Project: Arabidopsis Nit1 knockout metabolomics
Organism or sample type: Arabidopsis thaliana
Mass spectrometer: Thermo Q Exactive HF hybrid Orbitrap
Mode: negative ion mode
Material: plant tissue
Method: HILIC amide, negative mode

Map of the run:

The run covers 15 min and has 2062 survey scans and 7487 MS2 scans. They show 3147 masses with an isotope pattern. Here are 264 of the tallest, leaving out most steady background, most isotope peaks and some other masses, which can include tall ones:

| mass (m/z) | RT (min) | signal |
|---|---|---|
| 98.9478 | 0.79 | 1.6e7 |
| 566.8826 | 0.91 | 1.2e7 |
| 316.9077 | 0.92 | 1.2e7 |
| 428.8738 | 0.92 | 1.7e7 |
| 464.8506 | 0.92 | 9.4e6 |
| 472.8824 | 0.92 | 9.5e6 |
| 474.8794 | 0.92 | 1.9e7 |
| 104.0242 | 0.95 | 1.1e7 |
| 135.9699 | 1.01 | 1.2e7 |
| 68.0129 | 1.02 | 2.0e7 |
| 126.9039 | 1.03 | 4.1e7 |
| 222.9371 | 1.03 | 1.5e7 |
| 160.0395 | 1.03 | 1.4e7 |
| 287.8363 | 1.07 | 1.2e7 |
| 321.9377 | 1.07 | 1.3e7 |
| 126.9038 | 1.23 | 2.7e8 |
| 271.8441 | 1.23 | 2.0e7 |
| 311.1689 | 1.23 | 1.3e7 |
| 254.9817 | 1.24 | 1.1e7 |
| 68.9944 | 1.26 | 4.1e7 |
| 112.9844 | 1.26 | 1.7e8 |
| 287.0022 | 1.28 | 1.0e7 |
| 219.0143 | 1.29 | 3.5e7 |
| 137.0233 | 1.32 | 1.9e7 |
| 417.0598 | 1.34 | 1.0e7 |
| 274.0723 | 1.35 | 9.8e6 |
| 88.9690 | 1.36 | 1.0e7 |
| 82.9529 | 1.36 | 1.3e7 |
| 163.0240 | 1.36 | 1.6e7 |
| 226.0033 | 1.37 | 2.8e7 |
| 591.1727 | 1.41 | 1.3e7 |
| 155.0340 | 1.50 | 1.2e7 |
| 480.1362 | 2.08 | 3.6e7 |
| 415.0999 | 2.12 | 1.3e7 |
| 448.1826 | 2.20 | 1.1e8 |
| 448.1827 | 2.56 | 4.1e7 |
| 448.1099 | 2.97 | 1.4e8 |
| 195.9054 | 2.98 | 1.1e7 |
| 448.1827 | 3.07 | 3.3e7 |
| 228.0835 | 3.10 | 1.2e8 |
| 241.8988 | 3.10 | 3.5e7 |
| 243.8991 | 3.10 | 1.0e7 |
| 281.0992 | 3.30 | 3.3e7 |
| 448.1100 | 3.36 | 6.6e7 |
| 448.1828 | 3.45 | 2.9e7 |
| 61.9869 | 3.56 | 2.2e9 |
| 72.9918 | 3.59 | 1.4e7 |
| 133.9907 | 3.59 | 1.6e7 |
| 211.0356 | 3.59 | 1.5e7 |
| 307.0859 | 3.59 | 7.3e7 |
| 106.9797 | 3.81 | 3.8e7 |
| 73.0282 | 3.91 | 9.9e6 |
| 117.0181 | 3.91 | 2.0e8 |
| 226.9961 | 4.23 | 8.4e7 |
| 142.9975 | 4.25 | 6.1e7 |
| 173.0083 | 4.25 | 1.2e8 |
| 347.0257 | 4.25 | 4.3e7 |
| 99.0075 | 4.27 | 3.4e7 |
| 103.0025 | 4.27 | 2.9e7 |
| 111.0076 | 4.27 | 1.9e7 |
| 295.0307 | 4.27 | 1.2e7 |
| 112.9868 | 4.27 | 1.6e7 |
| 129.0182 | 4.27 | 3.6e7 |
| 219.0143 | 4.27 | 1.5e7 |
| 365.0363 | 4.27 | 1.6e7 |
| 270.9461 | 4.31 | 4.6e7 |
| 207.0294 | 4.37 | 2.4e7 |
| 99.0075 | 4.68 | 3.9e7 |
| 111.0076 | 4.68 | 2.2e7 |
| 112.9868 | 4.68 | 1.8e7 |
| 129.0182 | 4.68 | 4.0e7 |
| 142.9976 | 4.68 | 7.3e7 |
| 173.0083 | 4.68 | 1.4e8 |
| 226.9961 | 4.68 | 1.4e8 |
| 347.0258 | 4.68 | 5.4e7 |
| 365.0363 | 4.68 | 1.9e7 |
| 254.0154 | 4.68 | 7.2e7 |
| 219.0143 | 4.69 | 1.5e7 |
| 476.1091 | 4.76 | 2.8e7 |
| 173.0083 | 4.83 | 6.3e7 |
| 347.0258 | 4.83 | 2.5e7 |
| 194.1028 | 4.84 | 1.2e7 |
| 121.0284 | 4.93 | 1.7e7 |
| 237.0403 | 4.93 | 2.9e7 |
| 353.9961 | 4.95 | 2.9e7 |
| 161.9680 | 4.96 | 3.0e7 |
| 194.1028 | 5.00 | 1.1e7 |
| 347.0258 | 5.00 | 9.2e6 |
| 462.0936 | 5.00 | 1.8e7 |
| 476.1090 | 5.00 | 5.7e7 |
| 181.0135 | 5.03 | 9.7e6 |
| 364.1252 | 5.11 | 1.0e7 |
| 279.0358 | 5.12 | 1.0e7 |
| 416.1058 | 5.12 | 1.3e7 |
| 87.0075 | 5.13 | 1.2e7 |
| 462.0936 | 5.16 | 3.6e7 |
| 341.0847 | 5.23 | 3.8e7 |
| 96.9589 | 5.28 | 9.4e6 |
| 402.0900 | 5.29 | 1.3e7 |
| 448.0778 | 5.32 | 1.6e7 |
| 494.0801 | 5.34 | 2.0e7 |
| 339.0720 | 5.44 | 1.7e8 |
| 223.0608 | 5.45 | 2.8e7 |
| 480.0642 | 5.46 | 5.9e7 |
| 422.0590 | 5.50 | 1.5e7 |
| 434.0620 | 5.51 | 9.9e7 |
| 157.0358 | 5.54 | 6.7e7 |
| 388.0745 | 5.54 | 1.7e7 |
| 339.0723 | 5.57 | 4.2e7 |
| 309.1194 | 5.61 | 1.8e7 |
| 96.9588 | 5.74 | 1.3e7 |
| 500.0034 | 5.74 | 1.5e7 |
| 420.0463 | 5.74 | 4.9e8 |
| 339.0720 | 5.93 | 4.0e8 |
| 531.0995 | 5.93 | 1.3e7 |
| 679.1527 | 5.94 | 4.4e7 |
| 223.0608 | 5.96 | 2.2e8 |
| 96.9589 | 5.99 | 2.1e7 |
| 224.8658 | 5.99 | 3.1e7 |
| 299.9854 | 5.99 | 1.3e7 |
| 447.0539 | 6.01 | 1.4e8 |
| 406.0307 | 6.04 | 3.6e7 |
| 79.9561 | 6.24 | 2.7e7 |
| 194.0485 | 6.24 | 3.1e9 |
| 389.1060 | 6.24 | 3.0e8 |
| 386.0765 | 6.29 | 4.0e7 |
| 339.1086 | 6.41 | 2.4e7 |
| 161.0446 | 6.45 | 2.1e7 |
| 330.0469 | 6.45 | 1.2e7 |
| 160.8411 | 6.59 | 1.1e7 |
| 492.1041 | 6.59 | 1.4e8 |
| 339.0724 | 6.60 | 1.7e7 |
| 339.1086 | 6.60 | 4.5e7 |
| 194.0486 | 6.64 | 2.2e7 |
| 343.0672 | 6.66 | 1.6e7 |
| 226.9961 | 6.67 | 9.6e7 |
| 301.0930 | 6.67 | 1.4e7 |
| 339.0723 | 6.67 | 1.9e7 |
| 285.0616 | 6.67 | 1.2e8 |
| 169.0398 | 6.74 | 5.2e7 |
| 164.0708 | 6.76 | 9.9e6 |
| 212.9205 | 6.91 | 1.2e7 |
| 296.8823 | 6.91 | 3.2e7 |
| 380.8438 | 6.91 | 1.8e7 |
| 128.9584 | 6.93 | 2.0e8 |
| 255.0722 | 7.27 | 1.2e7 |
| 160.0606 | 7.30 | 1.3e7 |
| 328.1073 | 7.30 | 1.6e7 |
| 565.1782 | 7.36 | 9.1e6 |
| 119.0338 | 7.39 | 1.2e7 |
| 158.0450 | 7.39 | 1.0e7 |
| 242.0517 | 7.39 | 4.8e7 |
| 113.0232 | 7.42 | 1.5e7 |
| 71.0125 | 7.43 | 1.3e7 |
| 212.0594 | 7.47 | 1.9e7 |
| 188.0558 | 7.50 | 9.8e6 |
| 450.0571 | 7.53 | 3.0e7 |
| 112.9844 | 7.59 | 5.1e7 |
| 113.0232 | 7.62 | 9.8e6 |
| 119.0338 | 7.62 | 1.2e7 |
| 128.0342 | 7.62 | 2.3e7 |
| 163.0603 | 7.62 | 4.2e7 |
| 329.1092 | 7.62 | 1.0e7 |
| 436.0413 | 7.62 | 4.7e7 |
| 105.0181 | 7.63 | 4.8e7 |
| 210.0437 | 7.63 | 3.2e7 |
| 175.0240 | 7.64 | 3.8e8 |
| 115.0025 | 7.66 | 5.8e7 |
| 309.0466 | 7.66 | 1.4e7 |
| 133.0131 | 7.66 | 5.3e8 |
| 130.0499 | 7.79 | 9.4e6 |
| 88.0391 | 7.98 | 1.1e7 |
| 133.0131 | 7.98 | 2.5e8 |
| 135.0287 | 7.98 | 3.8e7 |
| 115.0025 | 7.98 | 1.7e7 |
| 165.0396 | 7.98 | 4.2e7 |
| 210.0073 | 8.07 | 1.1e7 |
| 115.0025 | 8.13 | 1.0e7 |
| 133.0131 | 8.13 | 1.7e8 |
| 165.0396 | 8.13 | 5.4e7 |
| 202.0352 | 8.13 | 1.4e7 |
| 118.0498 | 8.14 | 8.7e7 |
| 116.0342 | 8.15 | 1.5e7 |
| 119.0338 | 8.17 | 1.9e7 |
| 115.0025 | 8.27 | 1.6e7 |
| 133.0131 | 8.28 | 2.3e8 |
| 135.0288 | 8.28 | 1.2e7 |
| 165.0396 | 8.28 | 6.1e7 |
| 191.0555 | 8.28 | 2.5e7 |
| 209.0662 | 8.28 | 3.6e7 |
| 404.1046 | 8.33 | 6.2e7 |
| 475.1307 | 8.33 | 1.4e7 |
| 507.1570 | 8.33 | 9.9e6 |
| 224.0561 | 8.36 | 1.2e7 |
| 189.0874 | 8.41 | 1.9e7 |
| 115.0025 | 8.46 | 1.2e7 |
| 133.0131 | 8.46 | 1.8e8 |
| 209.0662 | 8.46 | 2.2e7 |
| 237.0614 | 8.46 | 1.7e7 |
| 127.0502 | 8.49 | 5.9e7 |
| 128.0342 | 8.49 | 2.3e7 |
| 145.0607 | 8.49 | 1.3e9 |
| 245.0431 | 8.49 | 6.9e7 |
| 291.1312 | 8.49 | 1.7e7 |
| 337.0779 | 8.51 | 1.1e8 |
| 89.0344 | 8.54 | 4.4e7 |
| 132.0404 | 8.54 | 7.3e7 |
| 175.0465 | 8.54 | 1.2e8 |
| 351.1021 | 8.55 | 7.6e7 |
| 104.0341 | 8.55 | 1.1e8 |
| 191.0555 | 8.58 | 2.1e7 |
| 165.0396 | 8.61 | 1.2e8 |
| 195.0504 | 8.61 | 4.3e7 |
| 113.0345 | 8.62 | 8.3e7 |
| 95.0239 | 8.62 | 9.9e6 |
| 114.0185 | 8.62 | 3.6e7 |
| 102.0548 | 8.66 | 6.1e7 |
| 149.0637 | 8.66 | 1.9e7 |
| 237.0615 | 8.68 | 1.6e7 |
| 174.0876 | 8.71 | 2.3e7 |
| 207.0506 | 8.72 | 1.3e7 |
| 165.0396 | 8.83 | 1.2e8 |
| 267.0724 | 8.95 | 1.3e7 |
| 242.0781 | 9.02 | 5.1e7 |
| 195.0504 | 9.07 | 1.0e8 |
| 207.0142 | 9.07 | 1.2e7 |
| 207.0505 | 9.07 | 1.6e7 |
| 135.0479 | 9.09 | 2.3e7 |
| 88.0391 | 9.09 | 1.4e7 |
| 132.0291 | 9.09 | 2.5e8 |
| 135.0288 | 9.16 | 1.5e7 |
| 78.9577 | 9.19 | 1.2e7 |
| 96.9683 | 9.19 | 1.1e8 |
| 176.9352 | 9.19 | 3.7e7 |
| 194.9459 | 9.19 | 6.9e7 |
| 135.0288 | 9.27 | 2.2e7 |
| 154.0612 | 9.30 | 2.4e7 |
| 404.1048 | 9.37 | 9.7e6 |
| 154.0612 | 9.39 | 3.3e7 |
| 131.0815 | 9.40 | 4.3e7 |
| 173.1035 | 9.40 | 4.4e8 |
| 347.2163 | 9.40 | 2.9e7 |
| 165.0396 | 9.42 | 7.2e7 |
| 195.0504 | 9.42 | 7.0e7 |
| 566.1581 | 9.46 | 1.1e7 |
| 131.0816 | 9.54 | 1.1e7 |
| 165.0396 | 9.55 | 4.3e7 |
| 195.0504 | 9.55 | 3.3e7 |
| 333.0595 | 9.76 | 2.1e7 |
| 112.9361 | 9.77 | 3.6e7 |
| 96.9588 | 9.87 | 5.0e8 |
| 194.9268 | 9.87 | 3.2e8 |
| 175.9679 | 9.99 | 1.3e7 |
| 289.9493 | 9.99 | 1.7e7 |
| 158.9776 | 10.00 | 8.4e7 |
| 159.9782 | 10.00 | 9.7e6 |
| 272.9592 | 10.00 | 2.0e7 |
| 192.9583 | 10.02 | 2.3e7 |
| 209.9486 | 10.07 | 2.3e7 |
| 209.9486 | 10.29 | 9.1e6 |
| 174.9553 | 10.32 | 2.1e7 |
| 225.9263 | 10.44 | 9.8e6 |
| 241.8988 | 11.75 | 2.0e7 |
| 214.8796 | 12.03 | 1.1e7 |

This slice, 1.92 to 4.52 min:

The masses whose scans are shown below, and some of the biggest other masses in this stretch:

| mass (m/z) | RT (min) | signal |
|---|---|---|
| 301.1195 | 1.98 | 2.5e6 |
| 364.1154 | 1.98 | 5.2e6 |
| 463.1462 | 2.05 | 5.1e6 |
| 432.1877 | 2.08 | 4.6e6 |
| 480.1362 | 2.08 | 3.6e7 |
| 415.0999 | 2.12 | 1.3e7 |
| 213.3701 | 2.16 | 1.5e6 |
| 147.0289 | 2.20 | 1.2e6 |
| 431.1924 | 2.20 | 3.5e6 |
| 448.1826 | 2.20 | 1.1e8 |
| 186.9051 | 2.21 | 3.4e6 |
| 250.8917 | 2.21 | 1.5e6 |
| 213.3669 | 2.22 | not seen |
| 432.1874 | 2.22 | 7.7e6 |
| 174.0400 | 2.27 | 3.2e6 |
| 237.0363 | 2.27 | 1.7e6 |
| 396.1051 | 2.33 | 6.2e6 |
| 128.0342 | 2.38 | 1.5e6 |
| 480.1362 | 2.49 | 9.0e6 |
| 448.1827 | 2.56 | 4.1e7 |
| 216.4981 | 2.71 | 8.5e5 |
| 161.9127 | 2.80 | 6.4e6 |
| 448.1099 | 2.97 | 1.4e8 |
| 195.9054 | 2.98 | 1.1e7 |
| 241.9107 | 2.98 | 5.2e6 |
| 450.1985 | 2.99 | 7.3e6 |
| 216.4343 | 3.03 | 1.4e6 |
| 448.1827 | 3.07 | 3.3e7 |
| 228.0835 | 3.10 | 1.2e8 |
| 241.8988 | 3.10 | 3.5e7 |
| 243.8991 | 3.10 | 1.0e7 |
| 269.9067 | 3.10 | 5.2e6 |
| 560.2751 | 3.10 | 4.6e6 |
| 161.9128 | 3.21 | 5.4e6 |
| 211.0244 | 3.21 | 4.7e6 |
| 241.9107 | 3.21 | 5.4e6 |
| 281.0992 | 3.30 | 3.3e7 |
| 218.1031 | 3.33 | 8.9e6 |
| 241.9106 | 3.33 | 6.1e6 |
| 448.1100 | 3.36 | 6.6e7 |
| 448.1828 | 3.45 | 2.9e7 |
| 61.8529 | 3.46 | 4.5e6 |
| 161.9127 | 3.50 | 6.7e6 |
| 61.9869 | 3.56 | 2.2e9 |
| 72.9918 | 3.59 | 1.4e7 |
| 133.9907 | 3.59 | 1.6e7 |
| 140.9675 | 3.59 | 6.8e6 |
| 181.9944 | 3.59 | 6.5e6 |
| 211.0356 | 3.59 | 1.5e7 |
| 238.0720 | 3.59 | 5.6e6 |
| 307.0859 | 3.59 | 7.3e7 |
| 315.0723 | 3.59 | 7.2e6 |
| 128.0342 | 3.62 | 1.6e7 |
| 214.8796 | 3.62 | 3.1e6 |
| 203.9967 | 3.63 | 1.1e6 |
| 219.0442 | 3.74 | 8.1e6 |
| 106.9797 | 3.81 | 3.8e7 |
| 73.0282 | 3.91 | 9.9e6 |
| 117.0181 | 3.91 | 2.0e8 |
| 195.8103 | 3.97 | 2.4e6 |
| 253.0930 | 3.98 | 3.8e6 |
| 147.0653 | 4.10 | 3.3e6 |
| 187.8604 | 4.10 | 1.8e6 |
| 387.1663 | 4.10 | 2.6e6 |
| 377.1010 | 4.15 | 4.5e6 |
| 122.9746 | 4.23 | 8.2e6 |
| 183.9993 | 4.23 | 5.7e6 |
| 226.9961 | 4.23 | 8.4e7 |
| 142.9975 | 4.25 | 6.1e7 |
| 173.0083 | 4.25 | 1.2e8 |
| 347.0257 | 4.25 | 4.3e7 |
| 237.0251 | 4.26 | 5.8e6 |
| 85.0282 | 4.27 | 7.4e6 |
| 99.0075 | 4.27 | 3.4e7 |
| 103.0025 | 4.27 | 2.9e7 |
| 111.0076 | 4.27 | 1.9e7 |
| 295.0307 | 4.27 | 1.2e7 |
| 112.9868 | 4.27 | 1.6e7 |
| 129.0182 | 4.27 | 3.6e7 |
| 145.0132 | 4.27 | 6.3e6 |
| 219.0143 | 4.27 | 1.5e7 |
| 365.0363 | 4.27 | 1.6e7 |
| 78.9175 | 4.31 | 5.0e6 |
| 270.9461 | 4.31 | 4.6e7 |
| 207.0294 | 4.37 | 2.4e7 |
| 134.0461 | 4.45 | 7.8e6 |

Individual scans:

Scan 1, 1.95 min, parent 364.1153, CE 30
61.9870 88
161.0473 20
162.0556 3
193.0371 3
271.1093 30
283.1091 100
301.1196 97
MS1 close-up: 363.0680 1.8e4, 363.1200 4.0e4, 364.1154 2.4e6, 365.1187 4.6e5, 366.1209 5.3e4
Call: Formula candidates: C19H17F3NO3- 0.27. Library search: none.

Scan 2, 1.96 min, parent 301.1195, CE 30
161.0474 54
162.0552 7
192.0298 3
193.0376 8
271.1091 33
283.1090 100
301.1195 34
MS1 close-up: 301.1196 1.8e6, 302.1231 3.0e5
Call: Best ion formula, uncertain: C16H17N2O4-.

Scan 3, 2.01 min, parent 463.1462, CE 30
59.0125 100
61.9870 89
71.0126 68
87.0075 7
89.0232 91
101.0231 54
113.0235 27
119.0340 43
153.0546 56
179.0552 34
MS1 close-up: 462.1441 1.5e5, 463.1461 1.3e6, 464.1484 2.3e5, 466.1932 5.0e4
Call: Ion formula C19H27O13-; adduct and structure open. Estimated probability 0.99.
Fragment ions: 179.0552 C6H11O6-; 153.0546 C8H9O3-; 119.0340 C4H7O4-; 113.0235 C5H5O3-; 101.0231 C4H5O3-; 89.0232 C3H5O3-; 87.0075 C3H3O3-; 71.0126 C3H3O2-; 59.0125 C2H3O2-

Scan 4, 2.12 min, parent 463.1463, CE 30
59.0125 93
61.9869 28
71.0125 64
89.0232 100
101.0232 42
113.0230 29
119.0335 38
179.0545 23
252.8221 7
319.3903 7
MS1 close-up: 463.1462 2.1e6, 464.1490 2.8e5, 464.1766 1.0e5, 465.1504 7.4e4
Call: Ion formula C19H27O13-; adduct and structure open. Estimated probability 0.99.
Fragment ions: 179.0545 C6H11O6-; 119.0335 C4H7O4-; 113.0230 C5H5O3-; 101.0232 C4H5O3-; 89.0232 C3H5O3-; 71.0125 C3H3O2-; 59.0125 C2H3O2-

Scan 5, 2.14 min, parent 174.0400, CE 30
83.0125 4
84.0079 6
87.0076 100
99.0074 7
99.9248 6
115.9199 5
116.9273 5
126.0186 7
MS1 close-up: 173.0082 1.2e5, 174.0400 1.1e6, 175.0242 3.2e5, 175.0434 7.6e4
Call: Best ion formula, uncertain: C6H8NO5-. Estimated probability 0.67.
Fragment ions: 126.0186 C5H4NO3- (loss of CH4O2); 99.0074 C4H3O3- (loss of C2H5NO2); 87.0076 C3H3O3- (loss of C3H5NO2); 84.0079 C3H2NO2- (loss of C3H6O3); 83.0125 C4H3O2- (loss of C2H5NO3)

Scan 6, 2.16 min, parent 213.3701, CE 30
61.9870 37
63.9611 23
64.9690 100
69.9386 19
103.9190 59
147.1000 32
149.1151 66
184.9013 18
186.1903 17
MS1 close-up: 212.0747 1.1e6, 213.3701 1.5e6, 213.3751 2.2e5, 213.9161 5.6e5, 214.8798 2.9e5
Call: Reads as inorganic or metal-containing ion. A better scan would help confirm this. Estimated probability 0.78.

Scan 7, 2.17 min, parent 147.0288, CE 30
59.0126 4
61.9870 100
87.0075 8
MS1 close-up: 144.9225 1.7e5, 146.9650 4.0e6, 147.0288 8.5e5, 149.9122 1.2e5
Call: Best ion formula, uncertain: C5H7O5-. Another ion of the same compound would help confirm this. Much of the strong signal is not assigned to this ion. The spectrum may be mixed.

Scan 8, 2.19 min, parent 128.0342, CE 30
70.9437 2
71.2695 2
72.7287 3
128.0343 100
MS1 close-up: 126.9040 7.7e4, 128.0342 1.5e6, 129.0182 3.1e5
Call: Best ion formula, uncertain: C5H6NO3-. A better scan would help confirm this.

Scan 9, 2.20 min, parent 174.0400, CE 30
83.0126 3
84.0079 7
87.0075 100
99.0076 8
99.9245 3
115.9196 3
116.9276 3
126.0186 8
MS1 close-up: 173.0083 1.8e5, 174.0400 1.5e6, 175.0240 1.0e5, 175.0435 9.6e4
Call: Best ion formula, uncertain: C6H8NO5-. Estimated probability 0.67.
Fragment ions: 126.0186 C5H4NO3- (loss of CH4O2); 99.0076 C4H3O3- (loss of C2H5NO2); 87.0075 C3H3O3- (loss of C3H5NO2); 84.0079 C3H2NO2- (loss of C3H6O3)

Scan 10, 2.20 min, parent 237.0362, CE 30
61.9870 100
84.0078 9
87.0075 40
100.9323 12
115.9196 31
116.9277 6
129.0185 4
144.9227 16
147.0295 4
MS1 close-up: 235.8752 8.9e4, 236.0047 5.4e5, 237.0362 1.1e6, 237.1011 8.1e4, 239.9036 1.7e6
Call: Ion formula C6H9N2O8-; adduct and structure open. Estimated probability 0.96. Class: Organooxygen compounds.
Fragment ions: 87.0075 C3H3O3-; 84.0078 C3H2NO2-

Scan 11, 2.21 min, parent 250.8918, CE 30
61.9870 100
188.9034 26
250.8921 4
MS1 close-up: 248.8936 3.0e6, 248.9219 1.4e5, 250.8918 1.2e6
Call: Reads as inorganic or metal-containing ion. Estimated probability 0.80.

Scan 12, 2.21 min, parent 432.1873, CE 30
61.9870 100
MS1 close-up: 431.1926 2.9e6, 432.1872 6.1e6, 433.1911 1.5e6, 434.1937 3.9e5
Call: Best ion formula, uncertain: C19H30NO10-. A better scan would help confirm this. Estimated probability 0.76.

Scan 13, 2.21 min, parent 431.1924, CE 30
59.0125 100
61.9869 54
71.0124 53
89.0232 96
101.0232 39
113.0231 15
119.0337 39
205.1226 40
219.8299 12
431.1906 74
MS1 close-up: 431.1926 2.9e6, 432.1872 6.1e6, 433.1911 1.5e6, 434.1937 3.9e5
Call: Ion formula C20H31O10-; adduct and structure open. Estimated probability 0.99.
Fragment ions: 431.1906 C20H31O10- (precursor); 205.1226 C13H17O2-; 119.0337 C4H7O4-; 113.0231 C5H5O3-; 101.0232 C4H5O3-; 89.0232 C3H5O3-; 71.0124 C3H3O2-; 59.0125 C2H3O2-

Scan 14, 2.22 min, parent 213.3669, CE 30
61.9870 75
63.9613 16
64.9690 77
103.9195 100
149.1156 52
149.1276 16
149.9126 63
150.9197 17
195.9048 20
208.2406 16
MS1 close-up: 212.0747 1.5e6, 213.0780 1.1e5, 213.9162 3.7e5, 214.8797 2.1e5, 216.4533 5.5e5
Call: No confident formula. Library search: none.

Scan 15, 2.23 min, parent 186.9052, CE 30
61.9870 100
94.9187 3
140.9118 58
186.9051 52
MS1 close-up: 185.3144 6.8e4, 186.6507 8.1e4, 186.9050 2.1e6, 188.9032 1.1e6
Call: Reads as inorganic or metal-containing ion. Estimated probability 0.80.

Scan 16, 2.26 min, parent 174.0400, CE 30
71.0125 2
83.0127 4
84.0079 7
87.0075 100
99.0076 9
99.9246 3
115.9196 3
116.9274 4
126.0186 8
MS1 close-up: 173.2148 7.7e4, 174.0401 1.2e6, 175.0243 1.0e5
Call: Best ion formula, uncertain: C6H8NO5-. Estimated probability 0.67.
Fragment ions: 126.0186 C5H4NO3- (loss of CH4O2); 99.0076 C4H3O3- (loss of C2H5NO2); 87.0075 C3H3O3- (loss of C3H5NO2); 84.0079 C3H2NO2- (loss of C3H6O3)

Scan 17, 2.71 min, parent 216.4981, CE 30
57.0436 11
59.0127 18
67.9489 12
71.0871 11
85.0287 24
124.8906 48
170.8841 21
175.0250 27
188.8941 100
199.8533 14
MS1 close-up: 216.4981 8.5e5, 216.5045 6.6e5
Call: No confident formula. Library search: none.

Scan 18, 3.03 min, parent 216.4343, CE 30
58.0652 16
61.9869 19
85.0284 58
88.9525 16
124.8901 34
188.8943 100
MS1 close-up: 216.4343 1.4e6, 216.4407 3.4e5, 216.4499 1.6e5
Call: No confident formula. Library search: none.

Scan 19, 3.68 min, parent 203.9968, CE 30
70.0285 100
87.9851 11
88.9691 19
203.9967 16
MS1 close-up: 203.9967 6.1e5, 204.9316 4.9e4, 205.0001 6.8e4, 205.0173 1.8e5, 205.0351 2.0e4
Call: Likely formula C6H7NO5S ([M-H]-, ion C6H6NO5S-). Estimated probability 0.98. Class: Carboxylic acids and derivatives.
Fragment ions: 203.9967 C6H6NO5S- (precursor); 88.9691 C2HO2S-; 87.9851 C2H2NOS-; 70.0285 C3H4NO-

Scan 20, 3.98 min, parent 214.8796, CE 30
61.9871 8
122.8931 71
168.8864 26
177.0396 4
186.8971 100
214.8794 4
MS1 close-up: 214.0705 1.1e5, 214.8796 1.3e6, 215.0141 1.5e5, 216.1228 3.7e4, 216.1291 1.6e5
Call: Reads as inorganic or metal-containing ion. Estimated probability 0.80.

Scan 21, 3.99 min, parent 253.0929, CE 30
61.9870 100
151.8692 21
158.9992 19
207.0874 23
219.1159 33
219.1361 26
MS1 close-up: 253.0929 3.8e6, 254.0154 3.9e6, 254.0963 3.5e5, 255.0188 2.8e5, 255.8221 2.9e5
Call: Best ion formula, uncertain: C9H17O8-. A better scan would help confirm this. Much of the strong signal is not assigned to this ion.

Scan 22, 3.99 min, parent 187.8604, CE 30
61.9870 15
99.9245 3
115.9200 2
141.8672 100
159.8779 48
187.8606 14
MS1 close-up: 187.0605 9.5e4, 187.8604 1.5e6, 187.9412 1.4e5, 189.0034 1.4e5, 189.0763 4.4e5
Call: Reads as inorganic or metal-containing ion. Estimated probability 0.80.

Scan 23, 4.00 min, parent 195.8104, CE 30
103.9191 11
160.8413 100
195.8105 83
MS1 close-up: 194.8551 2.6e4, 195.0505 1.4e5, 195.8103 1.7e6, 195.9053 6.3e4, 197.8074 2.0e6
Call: Reads as inorganic or metal-containing ion. Estimated probability 0.80.

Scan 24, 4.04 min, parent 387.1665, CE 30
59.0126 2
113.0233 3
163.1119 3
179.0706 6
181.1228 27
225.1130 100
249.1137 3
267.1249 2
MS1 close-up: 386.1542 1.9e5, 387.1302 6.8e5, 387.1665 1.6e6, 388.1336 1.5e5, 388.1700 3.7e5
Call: Likely formula C18H28O9 ([M-H]-, ion C18H27O9-). Estimated probability 0.77.
Fragment ions: 225.1130 C12H17O4-; 181.1228 C11H17O2-; 179.0706 C10H11O3-

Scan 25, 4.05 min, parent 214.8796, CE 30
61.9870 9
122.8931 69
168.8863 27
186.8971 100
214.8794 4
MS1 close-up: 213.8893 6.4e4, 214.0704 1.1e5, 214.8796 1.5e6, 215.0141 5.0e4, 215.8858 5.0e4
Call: Reads as inorganic or metal-containing ion. Estimated probability 0.80.

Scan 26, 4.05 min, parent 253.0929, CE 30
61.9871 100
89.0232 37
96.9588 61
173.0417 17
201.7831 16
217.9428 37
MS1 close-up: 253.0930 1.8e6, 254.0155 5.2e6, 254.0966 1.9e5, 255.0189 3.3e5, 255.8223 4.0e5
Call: Best ion formula, uncertain: C9H17O8-. A better scan would help confirm this. Much of the strong signal is not assigned to this ion.

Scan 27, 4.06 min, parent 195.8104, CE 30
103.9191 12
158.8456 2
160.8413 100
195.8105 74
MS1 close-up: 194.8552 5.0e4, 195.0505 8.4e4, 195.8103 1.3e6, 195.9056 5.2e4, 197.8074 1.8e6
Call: Reads as inorganic or metal-containing ion. Estimated probability 0.80.

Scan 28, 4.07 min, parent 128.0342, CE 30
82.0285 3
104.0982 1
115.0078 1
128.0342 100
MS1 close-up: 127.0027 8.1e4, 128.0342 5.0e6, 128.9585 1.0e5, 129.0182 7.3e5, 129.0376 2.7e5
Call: Best ion formula, uncertain: C5H6NO3-. Estimated probability 0.60.
Fragment ions: 128.0342 C5H6NO3- (precursor); 82.0285 C4H4NO- (loss of CH2O2)

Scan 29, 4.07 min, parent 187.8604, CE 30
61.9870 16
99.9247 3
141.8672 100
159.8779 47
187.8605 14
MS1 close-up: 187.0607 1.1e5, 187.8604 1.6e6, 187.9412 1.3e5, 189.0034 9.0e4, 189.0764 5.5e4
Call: Reads as inorganic or metal-containing ion. Estimated probability 0.80.

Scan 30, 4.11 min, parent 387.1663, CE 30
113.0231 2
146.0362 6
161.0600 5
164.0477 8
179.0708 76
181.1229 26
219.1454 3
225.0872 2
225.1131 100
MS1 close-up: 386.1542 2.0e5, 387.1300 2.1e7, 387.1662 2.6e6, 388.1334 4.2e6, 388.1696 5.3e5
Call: Likely formula C18H28O9 ([M-H]-, ion C18H27O9-). A better scan would help confirm this. Estimated probability 0.71. The spectrum may be mixed.
Fragment ions: 181.1229 C11H17O2-; 179.0708 C10H11O3-; 161.0600 C10H9O2-

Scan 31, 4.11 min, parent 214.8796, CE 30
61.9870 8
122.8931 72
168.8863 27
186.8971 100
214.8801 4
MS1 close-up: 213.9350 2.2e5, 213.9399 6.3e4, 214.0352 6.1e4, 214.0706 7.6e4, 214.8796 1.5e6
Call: Reads as inorganic or metal-containing ion. Estimated probability 0.80.

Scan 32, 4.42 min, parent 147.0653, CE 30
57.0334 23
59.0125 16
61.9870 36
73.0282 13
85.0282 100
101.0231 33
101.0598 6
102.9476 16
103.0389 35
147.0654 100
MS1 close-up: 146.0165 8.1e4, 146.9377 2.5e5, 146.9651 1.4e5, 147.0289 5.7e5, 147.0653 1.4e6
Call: Ion formula C6H11O4-; adduct and structure open. Estimated probability 1.00.
Fragment ions: 147.0654 C6H11O4- (precursor); 103.0389 C4H7O3- (loss of C2H4O); 101.0598 C5H9O2- (loss of CH2O2); 101.0231 C4H5O3- (loss of C2H6O); 85.0282 C4H5O2- (loss of C2H6O2); 73.0282 C3H5O2- (loss of C3H6O2); 59.0125 C2H3O2- (loss of C4H8O2); 57.0334 C3H5O- (loss of C3H6O3)

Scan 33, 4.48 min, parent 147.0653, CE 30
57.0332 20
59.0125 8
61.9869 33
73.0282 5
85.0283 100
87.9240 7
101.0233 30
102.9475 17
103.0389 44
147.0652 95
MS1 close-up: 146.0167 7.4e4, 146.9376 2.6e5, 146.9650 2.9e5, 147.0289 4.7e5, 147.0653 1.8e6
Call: Ion formula C6H11O4-; adduct and structure open. Estimated probability 1.00.
Fragment ions: 147.0652 C6H11O4- (precursor); 103.0389 C4H7O3- (loss of C2H4O); 101.0233 C4H5O3- (loss of C2H6O); 85.0283 C4H5O2- (loss of C2H6O2); 73.0282 C3H5O2- (loss of C3H6O2); 59.0125 C2H3O2- (loss of C4H8O2); 57.0332 C3H5O- (loss of C3H6O3)

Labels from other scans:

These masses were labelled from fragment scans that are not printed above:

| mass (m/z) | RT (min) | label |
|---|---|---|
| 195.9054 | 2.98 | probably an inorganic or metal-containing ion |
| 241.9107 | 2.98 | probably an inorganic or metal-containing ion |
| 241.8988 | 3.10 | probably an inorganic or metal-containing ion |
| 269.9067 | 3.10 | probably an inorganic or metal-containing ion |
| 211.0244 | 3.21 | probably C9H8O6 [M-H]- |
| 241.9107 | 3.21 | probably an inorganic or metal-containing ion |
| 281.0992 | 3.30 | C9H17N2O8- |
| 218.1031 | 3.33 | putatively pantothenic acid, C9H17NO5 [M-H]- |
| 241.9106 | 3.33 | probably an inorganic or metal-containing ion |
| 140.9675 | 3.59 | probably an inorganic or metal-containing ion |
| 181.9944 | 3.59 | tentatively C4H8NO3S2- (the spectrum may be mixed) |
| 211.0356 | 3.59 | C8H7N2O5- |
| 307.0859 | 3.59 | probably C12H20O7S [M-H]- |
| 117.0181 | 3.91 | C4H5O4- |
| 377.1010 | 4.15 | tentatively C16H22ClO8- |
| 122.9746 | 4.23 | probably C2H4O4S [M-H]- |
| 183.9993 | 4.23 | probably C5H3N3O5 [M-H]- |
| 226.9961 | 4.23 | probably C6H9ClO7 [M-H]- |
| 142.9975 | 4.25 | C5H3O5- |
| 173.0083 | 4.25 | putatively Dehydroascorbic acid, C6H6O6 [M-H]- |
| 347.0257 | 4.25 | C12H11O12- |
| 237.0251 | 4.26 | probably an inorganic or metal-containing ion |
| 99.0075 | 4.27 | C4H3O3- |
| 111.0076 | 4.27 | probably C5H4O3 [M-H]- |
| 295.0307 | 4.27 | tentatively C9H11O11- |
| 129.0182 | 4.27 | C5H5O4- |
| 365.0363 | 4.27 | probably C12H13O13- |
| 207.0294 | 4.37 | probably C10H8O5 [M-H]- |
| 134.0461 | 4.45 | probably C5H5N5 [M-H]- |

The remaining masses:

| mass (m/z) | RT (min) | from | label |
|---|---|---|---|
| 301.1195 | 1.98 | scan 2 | tentatively C16H17N2O4- |
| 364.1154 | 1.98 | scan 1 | no label |
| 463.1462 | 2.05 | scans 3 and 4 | C19H27O13- |
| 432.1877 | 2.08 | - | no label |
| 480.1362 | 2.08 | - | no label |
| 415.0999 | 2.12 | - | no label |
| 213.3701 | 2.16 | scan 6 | probably an inorganic or metal-containing ion |
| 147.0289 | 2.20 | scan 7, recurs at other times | tentatively C5H7O5- (the spectrum may be mixed) (perhaps background, or a peak's tail) |
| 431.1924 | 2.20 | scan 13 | C20H31O10- |
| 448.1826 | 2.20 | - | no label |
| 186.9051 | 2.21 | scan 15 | probably an inorganic or metal-containing ion |
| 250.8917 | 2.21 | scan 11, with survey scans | probably an isotope peak of 248.8936 |
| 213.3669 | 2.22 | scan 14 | no label |
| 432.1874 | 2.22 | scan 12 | tentatively C19H30NO10- |
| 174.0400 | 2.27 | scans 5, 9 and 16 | tentatively C6H8NO5- |
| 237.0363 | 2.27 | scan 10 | C6H9N2O8- |
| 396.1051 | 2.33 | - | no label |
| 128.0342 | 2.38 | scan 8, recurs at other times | tentatively C5H6NO3- (perhaps background, or a peak's tail) |
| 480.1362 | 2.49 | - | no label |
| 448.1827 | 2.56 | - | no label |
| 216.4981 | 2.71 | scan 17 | no label |
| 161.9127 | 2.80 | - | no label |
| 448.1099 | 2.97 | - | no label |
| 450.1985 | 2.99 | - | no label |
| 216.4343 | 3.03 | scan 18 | no label |
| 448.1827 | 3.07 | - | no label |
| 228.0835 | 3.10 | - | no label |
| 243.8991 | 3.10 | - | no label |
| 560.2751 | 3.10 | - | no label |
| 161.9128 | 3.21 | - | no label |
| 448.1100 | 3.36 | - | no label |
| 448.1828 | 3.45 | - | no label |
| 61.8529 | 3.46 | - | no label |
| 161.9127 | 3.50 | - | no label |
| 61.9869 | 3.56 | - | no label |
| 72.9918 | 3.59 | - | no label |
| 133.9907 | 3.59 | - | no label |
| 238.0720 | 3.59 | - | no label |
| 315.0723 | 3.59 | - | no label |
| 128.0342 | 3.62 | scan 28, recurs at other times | tentatively C5H6NO3- (perhaps background, or a peak's tail) |
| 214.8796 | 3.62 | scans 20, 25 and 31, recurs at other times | probably an inorganic or metal-containing ion (perhaps background, or a peak's tail) |
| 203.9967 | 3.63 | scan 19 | probably C6H7NO5S [M-H]- |
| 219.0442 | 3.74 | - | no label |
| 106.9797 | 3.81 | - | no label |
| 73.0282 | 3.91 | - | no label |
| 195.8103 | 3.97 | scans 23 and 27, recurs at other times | probably an inorganic or metal-containing ion (perhaps background, or a peak's tail) |
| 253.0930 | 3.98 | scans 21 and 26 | tentatively C9H17O8- (the spectrum may be mixed) |
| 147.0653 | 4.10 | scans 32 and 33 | C6H11O4- |
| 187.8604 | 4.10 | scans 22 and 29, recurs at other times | probably an inorganic or metal-containing ion (perhaps background, or a peak's tail) |
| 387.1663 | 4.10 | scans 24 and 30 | probably C18H28O9 [M-H]- |
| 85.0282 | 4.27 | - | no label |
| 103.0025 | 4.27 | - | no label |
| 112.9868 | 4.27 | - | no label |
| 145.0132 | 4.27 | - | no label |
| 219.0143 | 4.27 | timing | probably [M+HCOO]- of the molecule that gives 173.0083 (putatively Dehydroascorbic acid) |
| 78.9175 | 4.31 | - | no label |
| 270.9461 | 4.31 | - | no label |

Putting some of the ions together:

- At 4.25 min, 2 masses probably come from one molecule, putatively Dehydroascorbic acid (C6H6O6): 173.0083 [M-H]- and 219.0143 [M+HCOO]-.